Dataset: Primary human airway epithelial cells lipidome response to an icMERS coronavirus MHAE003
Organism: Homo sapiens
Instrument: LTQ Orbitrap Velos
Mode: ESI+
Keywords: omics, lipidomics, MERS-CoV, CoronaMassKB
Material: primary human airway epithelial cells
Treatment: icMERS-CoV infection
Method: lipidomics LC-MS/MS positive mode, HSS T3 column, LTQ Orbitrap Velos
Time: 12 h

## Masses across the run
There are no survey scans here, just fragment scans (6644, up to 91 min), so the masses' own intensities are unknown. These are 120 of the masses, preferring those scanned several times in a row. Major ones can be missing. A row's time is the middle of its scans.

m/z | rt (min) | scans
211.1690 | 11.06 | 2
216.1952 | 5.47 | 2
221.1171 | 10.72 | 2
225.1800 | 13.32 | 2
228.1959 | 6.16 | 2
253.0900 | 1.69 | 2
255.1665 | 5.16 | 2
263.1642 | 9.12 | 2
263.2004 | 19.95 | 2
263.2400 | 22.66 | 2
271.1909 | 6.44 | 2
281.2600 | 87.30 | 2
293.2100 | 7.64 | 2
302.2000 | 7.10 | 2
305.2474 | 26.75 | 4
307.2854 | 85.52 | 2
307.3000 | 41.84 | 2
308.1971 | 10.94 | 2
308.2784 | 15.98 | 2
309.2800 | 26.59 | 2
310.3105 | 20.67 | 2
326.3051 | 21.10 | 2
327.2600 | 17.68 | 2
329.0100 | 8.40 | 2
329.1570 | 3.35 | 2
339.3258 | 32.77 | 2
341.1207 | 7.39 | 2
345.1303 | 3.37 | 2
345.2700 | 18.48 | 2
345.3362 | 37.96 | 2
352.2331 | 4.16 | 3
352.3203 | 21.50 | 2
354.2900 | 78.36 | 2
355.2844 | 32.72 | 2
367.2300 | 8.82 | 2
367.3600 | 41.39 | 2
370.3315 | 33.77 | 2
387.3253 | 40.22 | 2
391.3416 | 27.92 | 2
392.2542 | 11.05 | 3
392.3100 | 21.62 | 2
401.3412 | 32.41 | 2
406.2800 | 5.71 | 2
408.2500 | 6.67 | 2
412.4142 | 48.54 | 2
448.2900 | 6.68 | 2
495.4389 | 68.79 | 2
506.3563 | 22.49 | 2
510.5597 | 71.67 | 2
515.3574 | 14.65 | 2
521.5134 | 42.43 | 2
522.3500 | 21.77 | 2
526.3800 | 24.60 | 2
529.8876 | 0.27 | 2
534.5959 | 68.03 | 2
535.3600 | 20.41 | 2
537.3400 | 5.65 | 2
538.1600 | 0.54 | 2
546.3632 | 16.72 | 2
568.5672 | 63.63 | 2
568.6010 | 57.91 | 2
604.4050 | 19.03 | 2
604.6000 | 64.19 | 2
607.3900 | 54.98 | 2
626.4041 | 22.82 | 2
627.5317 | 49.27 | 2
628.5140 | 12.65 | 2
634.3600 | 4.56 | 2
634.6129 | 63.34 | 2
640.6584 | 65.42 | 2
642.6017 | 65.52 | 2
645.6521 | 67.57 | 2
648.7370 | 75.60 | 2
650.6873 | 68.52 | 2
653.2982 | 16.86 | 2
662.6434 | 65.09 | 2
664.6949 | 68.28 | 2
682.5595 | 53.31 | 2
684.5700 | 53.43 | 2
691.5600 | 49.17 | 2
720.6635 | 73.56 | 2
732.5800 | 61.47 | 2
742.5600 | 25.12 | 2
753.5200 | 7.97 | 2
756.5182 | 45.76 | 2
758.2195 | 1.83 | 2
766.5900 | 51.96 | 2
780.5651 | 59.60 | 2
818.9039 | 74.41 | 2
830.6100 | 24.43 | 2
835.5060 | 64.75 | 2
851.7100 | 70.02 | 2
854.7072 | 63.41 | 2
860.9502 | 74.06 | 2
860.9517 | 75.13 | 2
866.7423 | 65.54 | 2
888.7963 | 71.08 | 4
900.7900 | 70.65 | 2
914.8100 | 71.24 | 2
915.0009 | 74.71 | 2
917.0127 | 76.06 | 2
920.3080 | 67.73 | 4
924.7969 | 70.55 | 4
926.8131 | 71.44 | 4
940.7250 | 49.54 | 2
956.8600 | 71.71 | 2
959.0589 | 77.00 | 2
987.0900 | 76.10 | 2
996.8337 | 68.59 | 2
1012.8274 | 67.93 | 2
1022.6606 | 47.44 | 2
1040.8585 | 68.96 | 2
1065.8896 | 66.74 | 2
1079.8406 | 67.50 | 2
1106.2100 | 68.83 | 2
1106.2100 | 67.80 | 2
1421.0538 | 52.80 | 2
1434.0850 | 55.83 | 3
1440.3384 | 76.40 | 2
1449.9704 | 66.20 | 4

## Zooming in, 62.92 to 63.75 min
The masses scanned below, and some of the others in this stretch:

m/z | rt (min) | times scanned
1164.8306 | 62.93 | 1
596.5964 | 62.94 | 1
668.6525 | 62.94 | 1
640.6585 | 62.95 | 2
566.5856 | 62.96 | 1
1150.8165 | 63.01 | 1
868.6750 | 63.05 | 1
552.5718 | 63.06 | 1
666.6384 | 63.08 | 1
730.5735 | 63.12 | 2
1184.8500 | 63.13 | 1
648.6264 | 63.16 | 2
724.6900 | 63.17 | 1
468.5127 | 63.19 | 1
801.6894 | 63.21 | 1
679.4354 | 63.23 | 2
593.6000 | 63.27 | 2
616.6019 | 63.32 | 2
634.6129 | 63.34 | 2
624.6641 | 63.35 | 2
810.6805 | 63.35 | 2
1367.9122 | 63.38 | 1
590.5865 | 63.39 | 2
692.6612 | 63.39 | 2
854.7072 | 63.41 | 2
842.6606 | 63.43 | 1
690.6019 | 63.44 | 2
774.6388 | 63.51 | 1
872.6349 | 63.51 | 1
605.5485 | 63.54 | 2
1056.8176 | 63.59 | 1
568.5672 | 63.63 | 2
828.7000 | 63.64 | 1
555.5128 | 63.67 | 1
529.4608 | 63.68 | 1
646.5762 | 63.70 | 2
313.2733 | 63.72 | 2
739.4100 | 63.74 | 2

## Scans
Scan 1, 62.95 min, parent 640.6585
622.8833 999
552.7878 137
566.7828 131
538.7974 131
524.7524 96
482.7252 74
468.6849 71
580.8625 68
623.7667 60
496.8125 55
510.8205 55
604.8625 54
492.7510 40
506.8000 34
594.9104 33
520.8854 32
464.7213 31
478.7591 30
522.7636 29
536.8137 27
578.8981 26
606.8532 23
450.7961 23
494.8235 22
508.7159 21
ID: Likely inorganic or metal-containing ion. (p = 0.65)

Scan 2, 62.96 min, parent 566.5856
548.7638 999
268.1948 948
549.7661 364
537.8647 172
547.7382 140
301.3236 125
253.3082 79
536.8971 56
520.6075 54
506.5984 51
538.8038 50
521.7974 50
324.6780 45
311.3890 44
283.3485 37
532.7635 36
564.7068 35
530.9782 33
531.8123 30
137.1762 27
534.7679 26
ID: Likely inorganic or metal-containing ion. (p = 0.65)

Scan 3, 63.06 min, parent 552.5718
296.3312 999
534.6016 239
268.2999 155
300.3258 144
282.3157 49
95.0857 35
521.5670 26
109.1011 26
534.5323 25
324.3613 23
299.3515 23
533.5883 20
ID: Ion formula probably C36H74NO2+. A better scan would help confirm this. (p = 0.69).
Peak assignments:
- m/z 268.2999 C18H38N+
- m/z 282.3157 C19H40N+
- m/z 296.3312 C20H42N+
- m/z 300.3258 C19H42NO+

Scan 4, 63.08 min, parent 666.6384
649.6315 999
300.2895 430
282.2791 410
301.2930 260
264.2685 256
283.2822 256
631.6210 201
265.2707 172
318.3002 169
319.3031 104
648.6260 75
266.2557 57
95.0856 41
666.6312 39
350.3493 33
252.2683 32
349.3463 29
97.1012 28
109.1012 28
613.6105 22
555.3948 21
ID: The ion is C42H84NO4+.

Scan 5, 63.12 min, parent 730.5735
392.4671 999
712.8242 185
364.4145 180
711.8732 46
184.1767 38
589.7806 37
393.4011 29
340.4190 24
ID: Ion formula probably C41H81NO7P+. Much of the strong signal is not assigned to this ion.

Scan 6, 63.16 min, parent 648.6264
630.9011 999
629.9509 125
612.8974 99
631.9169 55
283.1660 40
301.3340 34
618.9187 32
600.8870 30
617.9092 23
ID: The ion is C42H82NO3+. A better scan would help confirm this.

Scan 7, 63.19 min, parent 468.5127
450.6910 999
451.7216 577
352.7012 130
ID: Ion formula probably C31H66NO+.

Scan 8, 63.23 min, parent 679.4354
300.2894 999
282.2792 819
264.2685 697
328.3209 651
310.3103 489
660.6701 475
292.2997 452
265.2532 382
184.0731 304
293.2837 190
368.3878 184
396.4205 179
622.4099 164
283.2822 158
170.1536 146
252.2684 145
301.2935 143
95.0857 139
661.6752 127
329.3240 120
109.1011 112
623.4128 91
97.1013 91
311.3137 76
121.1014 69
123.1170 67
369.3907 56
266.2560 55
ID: Fragments with one fitting formula: 123.1170 C9H15+, 121.1014 C9H13+, 109.1011 C8H13+, 97.1013 C7H13+, 95.0857 C7H11+. No confident formula. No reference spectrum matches.

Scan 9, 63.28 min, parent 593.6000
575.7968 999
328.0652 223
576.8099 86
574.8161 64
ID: Likely inorganic or metal-containing ion. (p = 0.65)

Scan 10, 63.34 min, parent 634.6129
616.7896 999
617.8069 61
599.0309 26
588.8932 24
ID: The ion is C41H80NO3+. A better scan would help confirm this. Much of the strong signal is not assigned to this ion.

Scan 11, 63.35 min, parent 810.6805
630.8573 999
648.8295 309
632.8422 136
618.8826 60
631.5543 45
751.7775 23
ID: Ion formula probably C48H92NO8+. Much of the strong signal is not assigned to this ion.

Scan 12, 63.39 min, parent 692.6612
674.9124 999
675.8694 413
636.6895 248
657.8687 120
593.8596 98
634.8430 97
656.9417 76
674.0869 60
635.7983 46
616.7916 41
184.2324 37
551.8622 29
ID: Likely inorganic or metal-containing ion. (p = 0.65)

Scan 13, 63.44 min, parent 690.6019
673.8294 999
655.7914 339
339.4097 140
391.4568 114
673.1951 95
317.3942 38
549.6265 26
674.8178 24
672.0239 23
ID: The ion is C43H80NO5+. A better scan would help confirm this. Much of the strong signal is not assigned to this ion.

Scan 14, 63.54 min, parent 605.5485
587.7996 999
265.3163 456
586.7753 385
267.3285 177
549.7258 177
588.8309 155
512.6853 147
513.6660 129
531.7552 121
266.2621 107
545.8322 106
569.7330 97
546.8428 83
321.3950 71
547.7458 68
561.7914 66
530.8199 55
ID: The ion is C39H73O4+. A better scan would help confirm this.

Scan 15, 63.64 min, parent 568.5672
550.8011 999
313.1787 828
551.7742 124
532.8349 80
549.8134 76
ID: Ion formula probably C36H74NO3+.

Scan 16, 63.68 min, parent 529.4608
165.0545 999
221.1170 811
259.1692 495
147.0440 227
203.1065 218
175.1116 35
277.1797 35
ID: [M+H]+ of C35H60O3; a weak lead is CCCCCCCCCCCCCCCCCCOC(=O)C=Cc1cc(C(C)(C)C)c(O)c(C(C)(C)C)c1 or something close to it. (p = 0.70).
Peak assignments:
- m/z 147.0440 C9H7O2+
- m/z 165.0545 C9H9O3+
- m/z 203.1065 C13H15O2+
- m/z 221.1170 C13H17O3+
- m/z 259.1692 C17H23O2+

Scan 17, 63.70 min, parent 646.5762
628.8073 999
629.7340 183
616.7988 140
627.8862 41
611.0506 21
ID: Likely inorganic or metal-containing ion. (p = 0.65)

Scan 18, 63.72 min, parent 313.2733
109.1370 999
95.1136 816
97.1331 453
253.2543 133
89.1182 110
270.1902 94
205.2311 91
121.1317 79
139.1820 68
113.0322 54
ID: Ion formula probably C19H37O3+. A better scan would help confirm this.

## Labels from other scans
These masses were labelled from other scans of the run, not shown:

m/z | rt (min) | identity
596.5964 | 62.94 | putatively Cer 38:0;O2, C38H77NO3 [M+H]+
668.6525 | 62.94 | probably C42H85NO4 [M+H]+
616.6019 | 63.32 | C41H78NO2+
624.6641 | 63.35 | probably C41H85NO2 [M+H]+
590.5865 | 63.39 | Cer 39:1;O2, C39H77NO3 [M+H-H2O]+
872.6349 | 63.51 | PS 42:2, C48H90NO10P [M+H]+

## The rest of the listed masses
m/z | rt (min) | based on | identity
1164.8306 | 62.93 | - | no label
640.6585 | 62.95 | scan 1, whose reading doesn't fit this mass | no label
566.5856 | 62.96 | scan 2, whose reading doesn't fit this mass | no label
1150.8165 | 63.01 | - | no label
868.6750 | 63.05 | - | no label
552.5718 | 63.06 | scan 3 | tentatively C36H74NO2+
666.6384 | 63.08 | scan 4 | probably C42H84NO4+
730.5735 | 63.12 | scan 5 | tentatively C41H81NO7P+ (the spectrum may be mixed)
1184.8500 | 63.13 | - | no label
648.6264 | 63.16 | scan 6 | probably C42H82NO3+
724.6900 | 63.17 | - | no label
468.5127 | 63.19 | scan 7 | tentatively C31H66NO+
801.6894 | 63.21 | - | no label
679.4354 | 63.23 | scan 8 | no label
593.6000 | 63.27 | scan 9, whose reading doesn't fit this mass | no label
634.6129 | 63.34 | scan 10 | probably C41H80NO3+ (the spectrum may be mixed)
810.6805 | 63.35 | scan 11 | tentatively C48H92NO8+ (the spectrum may be mixed)
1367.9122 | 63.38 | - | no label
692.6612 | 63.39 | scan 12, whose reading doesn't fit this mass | no label
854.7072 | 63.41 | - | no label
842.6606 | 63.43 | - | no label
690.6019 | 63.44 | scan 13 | probably C43H80NO5+ (the spectrum may be mixed)
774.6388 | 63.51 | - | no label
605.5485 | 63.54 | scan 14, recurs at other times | probably C39H73O4+ (perhaps background, or a peak's tail)
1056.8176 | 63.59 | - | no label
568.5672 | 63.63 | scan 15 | tentatively C36H74NO3+
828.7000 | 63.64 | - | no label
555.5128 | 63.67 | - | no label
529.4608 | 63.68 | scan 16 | tentatively CCCCCCCCCCCCCCCCCCOC(=O)C=Cc1cc(C(C)(C)C)c(O)c(C(C)(C)C)c1 or an isomer, C35H60O3 [M+H]+, usually a lab contaminant
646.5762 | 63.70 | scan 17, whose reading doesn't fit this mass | no label
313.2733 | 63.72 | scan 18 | tentatively C19H37O3+
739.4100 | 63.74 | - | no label